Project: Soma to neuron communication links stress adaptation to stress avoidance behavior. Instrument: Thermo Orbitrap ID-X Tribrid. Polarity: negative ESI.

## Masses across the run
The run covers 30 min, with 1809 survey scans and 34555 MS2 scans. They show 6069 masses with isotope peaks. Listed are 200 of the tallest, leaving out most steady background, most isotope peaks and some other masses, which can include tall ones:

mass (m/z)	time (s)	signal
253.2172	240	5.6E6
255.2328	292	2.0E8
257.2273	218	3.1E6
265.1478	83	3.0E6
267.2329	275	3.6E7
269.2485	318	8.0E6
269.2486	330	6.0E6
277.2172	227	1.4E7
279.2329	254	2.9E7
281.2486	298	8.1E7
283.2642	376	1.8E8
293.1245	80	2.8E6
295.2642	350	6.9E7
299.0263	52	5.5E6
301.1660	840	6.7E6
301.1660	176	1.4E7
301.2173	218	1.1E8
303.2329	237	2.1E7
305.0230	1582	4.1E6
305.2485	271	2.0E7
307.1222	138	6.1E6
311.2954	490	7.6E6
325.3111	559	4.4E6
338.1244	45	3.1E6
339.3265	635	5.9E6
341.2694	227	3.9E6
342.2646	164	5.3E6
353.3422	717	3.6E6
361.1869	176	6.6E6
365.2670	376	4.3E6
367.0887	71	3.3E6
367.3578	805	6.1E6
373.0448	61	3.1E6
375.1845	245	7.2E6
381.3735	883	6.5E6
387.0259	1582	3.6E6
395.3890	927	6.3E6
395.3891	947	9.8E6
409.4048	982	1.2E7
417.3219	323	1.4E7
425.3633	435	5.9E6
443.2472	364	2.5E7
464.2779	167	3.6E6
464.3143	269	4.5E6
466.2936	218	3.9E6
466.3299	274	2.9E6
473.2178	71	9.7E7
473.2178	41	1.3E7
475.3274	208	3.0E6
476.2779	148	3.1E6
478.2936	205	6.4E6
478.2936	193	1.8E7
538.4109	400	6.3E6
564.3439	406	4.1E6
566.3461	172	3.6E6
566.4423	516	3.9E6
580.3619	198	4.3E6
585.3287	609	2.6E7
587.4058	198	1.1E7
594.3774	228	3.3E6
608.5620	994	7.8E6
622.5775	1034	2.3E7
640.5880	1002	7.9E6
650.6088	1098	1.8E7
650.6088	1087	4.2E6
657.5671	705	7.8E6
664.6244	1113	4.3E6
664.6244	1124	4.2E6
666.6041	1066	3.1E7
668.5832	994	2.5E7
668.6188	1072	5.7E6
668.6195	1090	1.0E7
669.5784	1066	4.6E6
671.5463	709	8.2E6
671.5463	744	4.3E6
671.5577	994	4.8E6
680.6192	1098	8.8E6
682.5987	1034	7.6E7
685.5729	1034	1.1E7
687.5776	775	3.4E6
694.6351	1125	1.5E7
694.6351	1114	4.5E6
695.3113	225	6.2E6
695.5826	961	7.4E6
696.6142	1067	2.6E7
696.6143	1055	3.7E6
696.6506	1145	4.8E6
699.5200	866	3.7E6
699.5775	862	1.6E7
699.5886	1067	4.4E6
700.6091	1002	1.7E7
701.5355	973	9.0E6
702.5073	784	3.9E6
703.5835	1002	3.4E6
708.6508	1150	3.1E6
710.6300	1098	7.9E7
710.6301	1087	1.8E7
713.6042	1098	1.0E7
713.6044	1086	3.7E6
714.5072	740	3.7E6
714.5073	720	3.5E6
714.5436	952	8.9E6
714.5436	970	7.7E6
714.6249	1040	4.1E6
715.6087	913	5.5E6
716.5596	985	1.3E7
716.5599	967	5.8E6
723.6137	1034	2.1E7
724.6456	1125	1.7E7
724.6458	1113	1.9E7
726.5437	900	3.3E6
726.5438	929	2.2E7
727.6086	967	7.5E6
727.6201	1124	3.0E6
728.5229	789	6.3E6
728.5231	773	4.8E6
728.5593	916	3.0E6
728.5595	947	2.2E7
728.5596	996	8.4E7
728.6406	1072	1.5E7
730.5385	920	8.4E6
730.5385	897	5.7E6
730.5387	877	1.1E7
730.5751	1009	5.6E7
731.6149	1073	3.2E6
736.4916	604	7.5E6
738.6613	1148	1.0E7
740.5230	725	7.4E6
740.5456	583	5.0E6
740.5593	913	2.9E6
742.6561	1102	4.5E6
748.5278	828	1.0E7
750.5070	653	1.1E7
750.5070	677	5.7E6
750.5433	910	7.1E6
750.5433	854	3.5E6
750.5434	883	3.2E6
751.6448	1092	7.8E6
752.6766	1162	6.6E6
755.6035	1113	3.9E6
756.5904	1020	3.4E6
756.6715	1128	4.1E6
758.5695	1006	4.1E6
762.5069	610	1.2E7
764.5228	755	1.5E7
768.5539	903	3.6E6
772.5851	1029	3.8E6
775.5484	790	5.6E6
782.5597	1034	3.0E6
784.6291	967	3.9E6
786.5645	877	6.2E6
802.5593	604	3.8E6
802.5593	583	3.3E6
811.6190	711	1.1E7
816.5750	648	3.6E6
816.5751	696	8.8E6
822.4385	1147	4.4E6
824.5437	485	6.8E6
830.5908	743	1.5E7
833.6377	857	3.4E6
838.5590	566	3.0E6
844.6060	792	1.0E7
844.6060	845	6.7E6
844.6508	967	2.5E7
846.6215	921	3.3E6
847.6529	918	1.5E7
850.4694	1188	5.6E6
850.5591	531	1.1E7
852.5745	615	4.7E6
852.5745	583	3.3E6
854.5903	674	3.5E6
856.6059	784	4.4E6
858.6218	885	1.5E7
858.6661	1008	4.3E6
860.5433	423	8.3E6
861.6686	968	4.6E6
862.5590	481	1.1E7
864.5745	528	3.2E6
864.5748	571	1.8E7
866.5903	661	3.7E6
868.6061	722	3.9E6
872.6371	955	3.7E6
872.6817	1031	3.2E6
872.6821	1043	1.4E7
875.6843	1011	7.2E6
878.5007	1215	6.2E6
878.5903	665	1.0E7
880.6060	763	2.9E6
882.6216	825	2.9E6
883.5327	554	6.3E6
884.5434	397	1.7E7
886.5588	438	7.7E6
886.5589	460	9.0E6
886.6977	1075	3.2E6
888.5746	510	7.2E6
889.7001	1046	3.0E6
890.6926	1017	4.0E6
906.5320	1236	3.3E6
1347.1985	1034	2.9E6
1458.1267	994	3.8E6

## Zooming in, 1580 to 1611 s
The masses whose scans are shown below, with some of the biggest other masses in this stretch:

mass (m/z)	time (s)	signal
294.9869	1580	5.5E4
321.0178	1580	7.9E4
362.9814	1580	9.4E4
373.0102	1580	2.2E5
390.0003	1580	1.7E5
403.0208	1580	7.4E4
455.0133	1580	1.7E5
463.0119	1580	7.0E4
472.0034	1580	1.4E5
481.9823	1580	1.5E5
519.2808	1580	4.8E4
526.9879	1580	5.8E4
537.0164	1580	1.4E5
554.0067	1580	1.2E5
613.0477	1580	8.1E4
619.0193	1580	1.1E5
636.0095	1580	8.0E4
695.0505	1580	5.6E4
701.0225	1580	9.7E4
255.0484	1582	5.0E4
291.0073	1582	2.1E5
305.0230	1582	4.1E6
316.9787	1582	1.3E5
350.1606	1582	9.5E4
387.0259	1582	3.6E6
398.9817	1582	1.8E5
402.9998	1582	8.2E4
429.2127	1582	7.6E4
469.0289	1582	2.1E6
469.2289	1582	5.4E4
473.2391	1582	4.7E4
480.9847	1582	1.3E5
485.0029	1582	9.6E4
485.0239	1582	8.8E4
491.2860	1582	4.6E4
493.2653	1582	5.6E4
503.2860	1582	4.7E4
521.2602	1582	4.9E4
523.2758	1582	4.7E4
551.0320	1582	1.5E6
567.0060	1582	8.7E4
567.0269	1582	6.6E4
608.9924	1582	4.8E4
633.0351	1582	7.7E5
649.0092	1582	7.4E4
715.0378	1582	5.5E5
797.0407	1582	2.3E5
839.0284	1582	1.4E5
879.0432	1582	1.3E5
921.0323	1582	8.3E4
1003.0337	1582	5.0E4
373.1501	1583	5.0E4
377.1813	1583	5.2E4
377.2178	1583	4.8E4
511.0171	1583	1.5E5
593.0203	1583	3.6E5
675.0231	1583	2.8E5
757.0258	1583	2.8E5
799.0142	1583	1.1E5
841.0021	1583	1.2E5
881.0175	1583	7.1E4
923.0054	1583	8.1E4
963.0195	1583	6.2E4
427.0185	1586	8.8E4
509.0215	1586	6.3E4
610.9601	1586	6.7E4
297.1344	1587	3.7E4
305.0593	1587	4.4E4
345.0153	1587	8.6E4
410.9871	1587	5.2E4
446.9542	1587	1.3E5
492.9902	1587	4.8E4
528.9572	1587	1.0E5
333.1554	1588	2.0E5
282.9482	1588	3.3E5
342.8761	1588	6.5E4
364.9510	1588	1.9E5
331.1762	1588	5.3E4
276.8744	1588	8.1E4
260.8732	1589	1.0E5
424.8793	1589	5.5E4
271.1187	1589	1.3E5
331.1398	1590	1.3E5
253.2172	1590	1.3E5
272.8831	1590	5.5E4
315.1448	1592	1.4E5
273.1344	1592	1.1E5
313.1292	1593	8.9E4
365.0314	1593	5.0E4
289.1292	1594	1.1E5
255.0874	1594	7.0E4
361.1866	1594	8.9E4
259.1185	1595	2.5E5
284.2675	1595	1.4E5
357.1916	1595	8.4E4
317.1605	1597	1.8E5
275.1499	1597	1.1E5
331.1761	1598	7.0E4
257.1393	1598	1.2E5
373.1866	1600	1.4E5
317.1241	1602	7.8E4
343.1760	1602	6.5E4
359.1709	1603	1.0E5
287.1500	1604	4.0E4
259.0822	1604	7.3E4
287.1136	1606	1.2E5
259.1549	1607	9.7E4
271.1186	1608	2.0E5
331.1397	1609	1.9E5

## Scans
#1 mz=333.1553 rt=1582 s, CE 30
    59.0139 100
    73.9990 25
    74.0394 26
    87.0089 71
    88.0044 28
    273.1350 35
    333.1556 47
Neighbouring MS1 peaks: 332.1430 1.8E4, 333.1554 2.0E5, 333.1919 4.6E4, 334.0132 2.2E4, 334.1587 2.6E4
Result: The ion is C15H25O8-. (p = 0.98).
Annotated peaks: 59.0139: C2H3O2-; 87.0089: C3H3O3-; 273.1350: C13H21O6- (loss of C2H4O2); 333.1556: C15H25O8- precursor

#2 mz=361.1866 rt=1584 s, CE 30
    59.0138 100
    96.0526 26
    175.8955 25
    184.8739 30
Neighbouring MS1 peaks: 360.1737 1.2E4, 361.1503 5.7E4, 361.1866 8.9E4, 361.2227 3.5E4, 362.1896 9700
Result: Tentative composition C17H29O8-. (p = 0.84) The spectrum may be mixed.
Annotated peaks: 59.0138: C2H3O2-

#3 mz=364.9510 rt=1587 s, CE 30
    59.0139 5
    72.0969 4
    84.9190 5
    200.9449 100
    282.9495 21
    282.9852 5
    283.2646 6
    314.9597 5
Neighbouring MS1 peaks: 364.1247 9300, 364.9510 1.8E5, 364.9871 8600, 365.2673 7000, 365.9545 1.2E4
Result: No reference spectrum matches. Formula candidates: C12H4ClF2O9-, score 0.86.

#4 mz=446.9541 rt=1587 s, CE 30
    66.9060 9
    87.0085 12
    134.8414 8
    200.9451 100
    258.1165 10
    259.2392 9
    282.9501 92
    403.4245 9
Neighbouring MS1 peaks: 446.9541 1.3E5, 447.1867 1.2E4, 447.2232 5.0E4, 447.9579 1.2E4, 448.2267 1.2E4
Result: Reads as inorganic or metal-containing ion. (p = 0.80)

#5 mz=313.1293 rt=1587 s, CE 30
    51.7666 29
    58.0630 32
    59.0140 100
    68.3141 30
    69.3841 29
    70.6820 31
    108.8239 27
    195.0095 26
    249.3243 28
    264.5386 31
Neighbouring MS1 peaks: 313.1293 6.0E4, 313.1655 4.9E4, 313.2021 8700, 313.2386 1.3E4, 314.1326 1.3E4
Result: Tentative composition C15H21O7-. This scan alone may not settle the call. Some main peaks are unassigned, so the spectrum may be mixed. The spectrum may be mixed.

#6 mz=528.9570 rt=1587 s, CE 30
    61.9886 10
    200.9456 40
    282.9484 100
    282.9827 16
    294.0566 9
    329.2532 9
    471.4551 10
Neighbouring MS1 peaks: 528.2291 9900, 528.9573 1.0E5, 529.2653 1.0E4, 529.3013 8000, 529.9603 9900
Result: Reads as inorganic or metal-containing ion. (p = 0.80)

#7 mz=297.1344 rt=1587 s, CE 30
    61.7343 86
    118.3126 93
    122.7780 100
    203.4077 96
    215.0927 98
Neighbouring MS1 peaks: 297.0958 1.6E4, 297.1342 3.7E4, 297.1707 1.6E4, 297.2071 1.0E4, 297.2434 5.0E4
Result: Tentative composition C15H21O6-. This ion alone may not settle the call. The spectrum may be mixed.

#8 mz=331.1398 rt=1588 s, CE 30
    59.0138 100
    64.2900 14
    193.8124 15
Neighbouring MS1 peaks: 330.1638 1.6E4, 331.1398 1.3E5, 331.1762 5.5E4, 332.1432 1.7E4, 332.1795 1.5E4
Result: The ion is C15H23O8-. This scan alone may not settle the call. (p = 0.98).
Annotated peaks: 59.0138: C2H3O2-

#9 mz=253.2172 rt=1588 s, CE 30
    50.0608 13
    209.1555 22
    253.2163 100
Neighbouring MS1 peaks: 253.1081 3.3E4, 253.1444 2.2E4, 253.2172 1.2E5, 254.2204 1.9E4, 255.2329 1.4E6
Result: Tentative composition C16H29O2-. This scan alone may not settle the call. (p = 0.88).
Annotated peaks: 209.1555: C13H21O2- (loss of C3H8); 253.2163: C16H29O2- precursor

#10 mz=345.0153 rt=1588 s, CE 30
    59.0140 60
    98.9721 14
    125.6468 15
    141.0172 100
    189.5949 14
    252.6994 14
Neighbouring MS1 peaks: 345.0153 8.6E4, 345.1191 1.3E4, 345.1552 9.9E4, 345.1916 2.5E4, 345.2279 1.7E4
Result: Probably not a sample metabolite as such: salt cluster ion, C8H13O9Na4-. (p = 0.82) The spectrum may be mixed.

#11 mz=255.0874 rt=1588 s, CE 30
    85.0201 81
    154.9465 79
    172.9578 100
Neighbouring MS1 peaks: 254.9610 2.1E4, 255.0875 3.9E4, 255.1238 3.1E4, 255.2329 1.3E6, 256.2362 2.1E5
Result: Tentative composition C12H15O6-. This scan alone may not settle the call. The spectrum may be mixed.

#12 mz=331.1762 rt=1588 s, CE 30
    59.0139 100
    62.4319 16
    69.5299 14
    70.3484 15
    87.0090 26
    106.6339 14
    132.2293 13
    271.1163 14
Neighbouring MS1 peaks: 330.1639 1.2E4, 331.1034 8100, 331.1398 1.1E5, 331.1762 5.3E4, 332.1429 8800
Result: The ion is C16H27O7-. (p = 0.98) The spectrum may be mixed.
Annotated peaks: 59.0139: C2H3O2-; 87.0090: C3H3O3-

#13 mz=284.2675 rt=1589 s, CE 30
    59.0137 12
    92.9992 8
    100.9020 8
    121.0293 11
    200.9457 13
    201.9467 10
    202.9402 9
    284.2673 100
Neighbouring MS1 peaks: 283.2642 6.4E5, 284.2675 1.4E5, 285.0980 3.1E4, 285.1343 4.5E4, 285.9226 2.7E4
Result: Tentative composition C18H35O2-. The selected precursor is its M+1 isotope peak.

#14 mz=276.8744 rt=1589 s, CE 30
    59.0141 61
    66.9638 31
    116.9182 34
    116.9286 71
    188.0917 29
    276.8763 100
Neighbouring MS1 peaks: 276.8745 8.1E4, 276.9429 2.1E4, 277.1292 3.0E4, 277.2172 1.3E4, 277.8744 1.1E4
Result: Reads as inorganic or metal-containing ion. (p = 0.65) The spectrum may be mixed.

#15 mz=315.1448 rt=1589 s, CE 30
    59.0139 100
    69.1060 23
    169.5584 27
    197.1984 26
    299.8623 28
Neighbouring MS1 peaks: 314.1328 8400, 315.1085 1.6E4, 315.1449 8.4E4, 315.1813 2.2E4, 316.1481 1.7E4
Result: Tentative composition C15H23O7-. This scan alone may not settle the call. Some main peaks are unassigned, so the spectrum may be mixed.

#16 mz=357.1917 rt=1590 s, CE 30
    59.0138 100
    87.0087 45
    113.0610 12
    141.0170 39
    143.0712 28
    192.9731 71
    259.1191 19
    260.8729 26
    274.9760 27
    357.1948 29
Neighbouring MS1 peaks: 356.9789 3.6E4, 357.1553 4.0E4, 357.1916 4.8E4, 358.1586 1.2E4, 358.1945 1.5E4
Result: Tentative composition C18H29O7-. (p = 0.85) The spectrum may be mixed.
Annotated peaks: 59.0138: C2H3O2-; 87.0087: C3H3O3-; 113.0610: C6H9O2-; 143.0712: C7H11O3-; 259.1191: C12H19O6- (loss of C6H10O); 357.1948: C18H29O7- precursor

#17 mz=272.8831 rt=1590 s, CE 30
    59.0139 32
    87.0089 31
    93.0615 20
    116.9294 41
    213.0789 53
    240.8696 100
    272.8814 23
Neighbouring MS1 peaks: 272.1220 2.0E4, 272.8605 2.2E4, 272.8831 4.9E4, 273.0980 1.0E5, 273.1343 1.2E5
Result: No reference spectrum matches. No formula scored well. The spectrum may be mixed.

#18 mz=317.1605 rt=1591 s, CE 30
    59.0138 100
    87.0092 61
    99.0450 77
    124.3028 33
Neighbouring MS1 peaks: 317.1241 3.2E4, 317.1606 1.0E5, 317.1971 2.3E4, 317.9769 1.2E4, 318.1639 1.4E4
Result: The ion is C15H25O7-. (p = 0.95).
Annotated peaks: 59.0138: C2H3O2-; 87.0092: C3H3O3-; 99.0450: C5H7O2-

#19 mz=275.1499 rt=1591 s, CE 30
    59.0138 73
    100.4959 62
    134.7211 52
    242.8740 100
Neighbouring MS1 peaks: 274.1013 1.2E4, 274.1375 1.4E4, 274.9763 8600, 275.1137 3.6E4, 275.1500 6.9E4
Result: Tentative composition C13H23O6-. This scan alone may not settle the call. Some main peaks are unassigned, so the spectrum may be mixed.

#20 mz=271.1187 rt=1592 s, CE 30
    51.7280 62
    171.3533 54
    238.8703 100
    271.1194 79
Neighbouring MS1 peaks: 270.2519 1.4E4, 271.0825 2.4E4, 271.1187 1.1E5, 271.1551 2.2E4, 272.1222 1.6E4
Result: The ion is C13H19O6-. This scan alone may not settle the call. Some main peaks are unassigned, so the spectrum may be mixed.

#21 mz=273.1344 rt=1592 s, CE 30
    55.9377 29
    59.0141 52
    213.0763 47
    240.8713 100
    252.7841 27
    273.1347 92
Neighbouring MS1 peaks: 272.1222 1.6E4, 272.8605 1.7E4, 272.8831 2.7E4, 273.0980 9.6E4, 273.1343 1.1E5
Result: Tentative composition C13H21O6-. This scan alone may not settle the call. The spectrum may be mixed.

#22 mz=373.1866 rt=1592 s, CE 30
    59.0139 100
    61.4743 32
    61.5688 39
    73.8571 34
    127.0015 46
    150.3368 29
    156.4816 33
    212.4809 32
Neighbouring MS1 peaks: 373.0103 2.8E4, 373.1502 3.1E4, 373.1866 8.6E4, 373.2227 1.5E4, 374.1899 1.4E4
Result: Tentative composition C18H29O8-. Some main peaks are unassigned, so the spectrum may be mixed.

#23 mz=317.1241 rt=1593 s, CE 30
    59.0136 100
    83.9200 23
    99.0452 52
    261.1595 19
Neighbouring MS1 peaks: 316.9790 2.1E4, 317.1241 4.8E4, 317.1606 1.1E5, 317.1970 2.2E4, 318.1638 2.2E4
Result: The ion is C14H21O8-. (p = 0.91).
Annotated peaks: 59.0136: C2H3O2-; 99.0452: C5H7O2-

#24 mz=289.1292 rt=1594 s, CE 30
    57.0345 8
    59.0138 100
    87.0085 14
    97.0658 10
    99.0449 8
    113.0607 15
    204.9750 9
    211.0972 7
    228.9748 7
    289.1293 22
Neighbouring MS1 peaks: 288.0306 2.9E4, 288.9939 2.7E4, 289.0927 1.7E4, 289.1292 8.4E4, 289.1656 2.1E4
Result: The ion is C13H21O7-. (p = 0.98).
Annotated peaks: 57.0345: C3H5O-; 59.0138: C2H3O2-; 87.0085: C3H3O3-; 97.0658: C6H9O-; 99.0449: C5H7O2-; 113.0607: C6H9O2-; 211.0972: C11H15O4- (loss of C2H6O3); 289.1293: C13H21O7- precursor

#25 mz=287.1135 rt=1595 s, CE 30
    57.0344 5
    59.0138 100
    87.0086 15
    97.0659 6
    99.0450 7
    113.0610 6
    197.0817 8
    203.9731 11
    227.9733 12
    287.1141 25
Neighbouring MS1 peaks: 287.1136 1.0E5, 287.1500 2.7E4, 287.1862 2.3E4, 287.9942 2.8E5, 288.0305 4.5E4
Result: Tentative composition C13H19O7-. (p = 0.88).
Annotated peaks: 57.0344: C3H5O-; 59.0138: C2H3O2-; 87.0086: C3H3O3-; 97.0659: C6H9O-; 99.0450: C5H7O2-; 113.0610: C6H9O2-; 197.0817: C10H13O4- (loss of C3H6O3); 287.1141: C13H19O7- precursor

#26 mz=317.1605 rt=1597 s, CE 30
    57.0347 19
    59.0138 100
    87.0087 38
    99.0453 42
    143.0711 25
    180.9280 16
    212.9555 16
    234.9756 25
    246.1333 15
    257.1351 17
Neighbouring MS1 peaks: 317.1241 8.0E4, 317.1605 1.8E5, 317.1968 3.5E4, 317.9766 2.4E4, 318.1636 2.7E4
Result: The ion is C15H25O7-. (p = 0.92).
Annotated peaks: 57.0347: C3H5O-; 59.0138: C2H3O2-; 87.0087: C3H3O3-; 99.0453: C5H7O2-; 143.0711: C7H11O3-

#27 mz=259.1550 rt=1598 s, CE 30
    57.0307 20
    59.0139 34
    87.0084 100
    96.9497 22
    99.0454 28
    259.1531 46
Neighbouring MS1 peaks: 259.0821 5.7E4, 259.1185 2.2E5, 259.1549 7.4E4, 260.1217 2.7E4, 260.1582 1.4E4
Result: The ion is C13H23O5-. (p = 0.91).
Annotated peaks: 59.0139: C2H3O2-; 87.0084: C3H3O3-; 99.0454: C5H7O2-; 259.1531: C13H23O5- precursor

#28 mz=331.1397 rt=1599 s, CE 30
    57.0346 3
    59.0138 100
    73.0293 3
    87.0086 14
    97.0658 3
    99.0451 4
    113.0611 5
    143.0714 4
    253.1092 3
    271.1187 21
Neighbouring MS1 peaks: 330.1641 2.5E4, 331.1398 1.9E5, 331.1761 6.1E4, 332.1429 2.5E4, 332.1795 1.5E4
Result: The ion is C15H23O8-. (p = 1.00).
Annotated peaks: 59.0138: C2H3O2-; 87.0086: C3H3O3-; 99.0451: C5H7O2-; 113.0611: C6H9O2-; 143.0714: C7H11O3-; 271.1187: C13H19O6- (loss of C2H4O2)

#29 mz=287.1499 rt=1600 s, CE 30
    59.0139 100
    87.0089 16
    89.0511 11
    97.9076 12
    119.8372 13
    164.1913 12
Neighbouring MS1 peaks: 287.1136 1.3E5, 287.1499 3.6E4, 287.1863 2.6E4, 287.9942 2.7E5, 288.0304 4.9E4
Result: The ion is C14H23O6-. (p = 0.96).
Annotated peaks: 59.0139: C2H3O2-; 87.0089: C3H3O3-

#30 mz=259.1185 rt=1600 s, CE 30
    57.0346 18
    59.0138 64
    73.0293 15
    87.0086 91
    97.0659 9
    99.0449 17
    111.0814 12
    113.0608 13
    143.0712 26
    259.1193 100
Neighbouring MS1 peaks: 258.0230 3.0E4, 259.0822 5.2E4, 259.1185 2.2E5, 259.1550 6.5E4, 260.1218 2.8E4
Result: The ion is C12H19O6-. (p = 0.99).
Annotated peaks: 57.0346: C3H5O-; 59.0138: C2H3O2-; 73.0293: C3H5O2-; 87.0086: C3H3O3-; 97.0659: C6H9O-; 99.0449: C5H7O2-; 111.0814: C7H11O-; 113.0608: C6H9O2-; 143.0712: C7H11O3-; 259.1193: C12H19O6- precursor

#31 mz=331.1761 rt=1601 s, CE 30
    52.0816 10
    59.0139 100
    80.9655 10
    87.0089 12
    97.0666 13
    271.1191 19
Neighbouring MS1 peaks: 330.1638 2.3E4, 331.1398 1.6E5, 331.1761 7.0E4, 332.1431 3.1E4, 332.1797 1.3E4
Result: The ion is C16H27O7-. (p = 0.98).
Annotated peaks: 59.0139: C2H3O2-; 87.0089: C3H3O3-; 97.0666: C6H9O-; 271.1191: C13H19O6- (loss of C3H8O)

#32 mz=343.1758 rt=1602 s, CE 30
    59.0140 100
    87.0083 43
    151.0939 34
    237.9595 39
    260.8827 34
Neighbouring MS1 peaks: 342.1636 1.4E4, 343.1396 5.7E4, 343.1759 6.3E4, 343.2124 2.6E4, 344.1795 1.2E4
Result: The ion is C17H27O7-. (p = 0.93).
Annotated peaks: 59.0140: C2H3O2-; 87.0083: C3H3O3-

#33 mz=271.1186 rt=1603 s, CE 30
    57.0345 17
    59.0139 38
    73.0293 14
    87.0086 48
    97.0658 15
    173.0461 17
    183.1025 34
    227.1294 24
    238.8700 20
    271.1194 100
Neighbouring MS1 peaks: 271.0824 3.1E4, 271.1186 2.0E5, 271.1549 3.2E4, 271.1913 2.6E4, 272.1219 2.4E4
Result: The ion is C13H19O6-. (p = 0.98).
Annotated peaks: 57.0345: C3H5O-; 59.0139: C2H3O2-; 73.0293: C3H5O2-; 87.0086: C3H3O3-; 97.0658: C6H9O-; 173.0461: C7H9O5- (loss of C6H10O); 183.1025: C10H15O3- (loss of C3H4O3); 227.1294: C12H19O4- (loss of CO2); 271.1194: C13H19O6- precursor

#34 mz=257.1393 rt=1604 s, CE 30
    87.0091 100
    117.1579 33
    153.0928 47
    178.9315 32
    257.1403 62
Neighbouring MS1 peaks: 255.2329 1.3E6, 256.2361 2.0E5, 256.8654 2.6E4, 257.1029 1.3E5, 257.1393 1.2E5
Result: The ion is C13H21O5-. (p = 0.94).
Annotated peaks: 87.0091: C3H3O3-; 153.0928: C9H13O2-; 257.1403: C13H21O5- precursor

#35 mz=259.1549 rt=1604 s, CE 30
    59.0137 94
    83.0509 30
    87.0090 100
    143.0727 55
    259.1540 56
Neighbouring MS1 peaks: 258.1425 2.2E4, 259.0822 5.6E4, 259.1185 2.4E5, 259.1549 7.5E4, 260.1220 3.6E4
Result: The ion is C13H23O5-. (p = 0.97).
Annotated peaks: 59.0137: C2H3O2-; 83.0509: C5H7O-; 87.0090: C3H3O3-; 259.1540: C13H23O5- precursor

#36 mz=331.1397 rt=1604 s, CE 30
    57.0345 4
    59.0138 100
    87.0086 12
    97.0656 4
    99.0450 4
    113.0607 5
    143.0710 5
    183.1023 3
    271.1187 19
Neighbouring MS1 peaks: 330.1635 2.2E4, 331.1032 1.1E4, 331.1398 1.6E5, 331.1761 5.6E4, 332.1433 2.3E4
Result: The ion is C15H23O8-. (p = 1.00).
Annotated peaks: 59.0138: C2H3O2-; 87.0086: C3H3O3-; 99.0450: C5H7O2-; 113.0607: C6H9O2-; 143.0710: C7H11O3-; 271.1187: C13H19O6- (loss of C2H4O2)

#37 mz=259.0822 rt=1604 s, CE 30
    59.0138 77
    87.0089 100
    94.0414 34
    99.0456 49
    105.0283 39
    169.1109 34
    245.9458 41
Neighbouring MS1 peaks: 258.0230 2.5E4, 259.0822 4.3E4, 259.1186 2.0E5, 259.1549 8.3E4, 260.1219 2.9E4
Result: The ion is C11H15O7-. (p = 0.99).
Annotated peaks: 59.0138: C2H3O2-; 87.0089: C3H3O3-; 94.0414: C6H6O-•; 99.0456: C5H7O2-

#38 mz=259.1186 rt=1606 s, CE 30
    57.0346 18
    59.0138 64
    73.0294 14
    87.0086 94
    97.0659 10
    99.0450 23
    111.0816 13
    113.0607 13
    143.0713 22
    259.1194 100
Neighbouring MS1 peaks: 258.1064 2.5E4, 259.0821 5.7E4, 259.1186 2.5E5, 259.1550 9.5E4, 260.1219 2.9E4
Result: The ion is C12H19O6-. (p = 1.00).
Annotated peaks: 57.0346: C3H5O-; 59.0138: C2H3O2-; 73.0294: C3H5O2-; 87.0086: C3H3O3-; 97.0659: C6H9O-; 99.0450: C5H7O2-; 111.0816: C7H11O-; 113.0607: C6H9O2-; 143.0713: C7H11O3-; 259.1194: C12H19O6- precursor

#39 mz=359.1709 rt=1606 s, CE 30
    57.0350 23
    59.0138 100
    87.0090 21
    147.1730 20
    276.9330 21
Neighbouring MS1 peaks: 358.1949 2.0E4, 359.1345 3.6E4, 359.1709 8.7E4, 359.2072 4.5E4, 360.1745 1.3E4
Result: The ion is C17H27O8-. (p = 0.90).
Annotated peaks: 57.0350: C3H5O-; 59.0138: C2H3O2-; 87.0090: C3H3O3-

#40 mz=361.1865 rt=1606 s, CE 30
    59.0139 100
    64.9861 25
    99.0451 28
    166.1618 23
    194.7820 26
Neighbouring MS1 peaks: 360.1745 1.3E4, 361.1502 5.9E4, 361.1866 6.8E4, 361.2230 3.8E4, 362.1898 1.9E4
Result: The ion is C17H29O8-. (p = 0.93).
Annotated peaks: 59.0139: C2H3O2-; 99.0451: C5H7O2-

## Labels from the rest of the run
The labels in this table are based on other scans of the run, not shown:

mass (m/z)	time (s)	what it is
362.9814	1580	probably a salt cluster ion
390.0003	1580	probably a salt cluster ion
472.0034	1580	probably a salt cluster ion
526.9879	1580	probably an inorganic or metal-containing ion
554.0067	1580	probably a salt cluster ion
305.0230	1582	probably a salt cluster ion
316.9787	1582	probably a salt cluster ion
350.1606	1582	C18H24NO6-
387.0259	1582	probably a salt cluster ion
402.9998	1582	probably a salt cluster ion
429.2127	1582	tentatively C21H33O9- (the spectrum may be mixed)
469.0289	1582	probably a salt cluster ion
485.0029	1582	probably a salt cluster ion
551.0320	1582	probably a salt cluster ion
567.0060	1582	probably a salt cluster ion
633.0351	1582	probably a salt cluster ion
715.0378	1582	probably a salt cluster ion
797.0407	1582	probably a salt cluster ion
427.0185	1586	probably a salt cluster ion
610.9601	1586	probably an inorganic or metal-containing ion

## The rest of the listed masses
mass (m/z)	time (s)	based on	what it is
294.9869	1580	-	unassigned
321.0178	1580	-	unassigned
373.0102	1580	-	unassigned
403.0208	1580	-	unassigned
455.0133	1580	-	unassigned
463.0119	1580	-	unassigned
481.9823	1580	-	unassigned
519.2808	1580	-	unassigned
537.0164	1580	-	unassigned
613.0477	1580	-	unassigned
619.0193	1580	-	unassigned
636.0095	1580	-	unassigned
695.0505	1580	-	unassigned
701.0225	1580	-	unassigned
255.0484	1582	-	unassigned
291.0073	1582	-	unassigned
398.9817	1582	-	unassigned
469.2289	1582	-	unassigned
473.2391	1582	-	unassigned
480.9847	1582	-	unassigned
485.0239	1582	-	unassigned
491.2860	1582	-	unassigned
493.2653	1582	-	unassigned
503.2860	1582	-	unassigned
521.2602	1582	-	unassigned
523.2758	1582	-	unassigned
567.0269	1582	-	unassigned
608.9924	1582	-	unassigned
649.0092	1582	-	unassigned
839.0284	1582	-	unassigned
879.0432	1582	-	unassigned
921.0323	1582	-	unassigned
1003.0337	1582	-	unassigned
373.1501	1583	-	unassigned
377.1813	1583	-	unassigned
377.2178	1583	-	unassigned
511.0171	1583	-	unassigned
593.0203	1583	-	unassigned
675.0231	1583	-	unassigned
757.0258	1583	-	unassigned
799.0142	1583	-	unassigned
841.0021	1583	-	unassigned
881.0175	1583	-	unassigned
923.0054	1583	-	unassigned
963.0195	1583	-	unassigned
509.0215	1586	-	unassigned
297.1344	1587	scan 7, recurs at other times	tentatively C15H21O6- (the spectrum may be mixed) (perhaps background, or a peak's tail)
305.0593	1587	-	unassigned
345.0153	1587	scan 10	probably a salt cluster ion
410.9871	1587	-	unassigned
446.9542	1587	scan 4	probably an inorganic or metal-containing ion
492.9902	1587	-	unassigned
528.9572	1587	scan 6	probably an inorganic or metal-containing ion
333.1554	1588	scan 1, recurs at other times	C15H25O8- (perhaps background, or a peak's tail)
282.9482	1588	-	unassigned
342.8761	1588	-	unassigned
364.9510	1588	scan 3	unassigned
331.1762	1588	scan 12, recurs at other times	C16H27O7- (the spectrum may be mixed) (perhaps background, or a peak's tail)
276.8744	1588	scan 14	probably an inorganic or metal-containing ion
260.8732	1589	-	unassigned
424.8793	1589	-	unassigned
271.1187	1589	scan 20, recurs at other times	probably C13H19O6- (the spectrum may be mixed) (perhaps background, or a peak's tail)
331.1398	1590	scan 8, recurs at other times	probably C15H23O8- (perhaps background, or a peak's tail)
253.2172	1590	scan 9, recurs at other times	tentatively C16H29O2- (perhaps background, or a peak's tail)
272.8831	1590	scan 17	unassigned
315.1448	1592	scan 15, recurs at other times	tentatively C15H23O7- (the spectrum may be mixed) (perhaps background, or a peak's tail)
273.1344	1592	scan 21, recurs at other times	tentatively C13H21O6- (the spectrum may be mixed) (perhaps background, or a peak's tail)
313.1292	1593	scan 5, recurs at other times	tentatively C15H21O7- (the spectrum may be mixed) (perhaps background, or a peak's tail)
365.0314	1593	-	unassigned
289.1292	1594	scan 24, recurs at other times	C13H21O7- (perhaps background, or a peak's tail)
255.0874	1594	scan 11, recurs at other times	tentatively C12H15O6- (the spectrum may be mixed) (perhaps background, or a peak's tail)
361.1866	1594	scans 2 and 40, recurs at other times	tentatively C17H29O8- (the spectrum may be mixed) (perhaps background, or a peak's tail)
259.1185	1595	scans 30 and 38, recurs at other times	C12H19O6- (perhaps background, or a peak's tail)
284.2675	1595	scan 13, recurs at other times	perhaps an isotope peak of C18H35O2- (perhaps background, or a peak's tail)
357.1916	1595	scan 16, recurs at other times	tentatively C18H29O7- (the spectrum may be mixed) (perhaps background, or a peak's tail)
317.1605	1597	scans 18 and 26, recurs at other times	C15H25O7- (perhaps background, or a peak's tail)
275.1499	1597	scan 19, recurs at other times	tentatively C13H23O6- (the spectrum may be mixed) (perhaps background, or a peak's tail)
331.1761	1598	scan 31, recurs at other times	C16H27O7- (perhaps background, or a peak's tail)
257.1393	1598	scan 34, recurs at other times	C13H21O5- (perhaps background, or a peak's tail)
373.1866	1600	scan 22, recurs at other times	tentatively C18H29O8- (the spectrum may be mixed) (perhaps background, or a peak's tail)
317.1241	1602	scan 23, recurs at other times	C14H21O8- (perhaps background, or a peak's tail)
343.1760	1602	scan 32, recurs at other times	C17H27O7- (perhaps background, or a peak's tail)
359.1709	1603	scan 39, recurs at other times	C17H27O8- (perhaps background, or a peak's tail)
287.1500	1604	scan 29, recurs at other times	C14H23O6- (perhaps background, or a peak's tail)
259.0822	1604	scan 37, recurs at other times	C11H15O7- (perhaps background, or a peak's tail)
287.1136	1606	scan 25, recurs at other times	tentatively C13H19O7- (perhaps background, or a peak's tail)
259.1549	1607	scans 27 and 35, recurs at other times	C13H23O5- (perhaps background, or a peak's tail)
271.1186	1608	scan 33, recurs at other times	C13H19O6- (perhaps background, or a peak's tail)
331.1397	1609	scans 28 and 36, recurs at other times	C15H23O8- (perhaps background, or a peak's tail)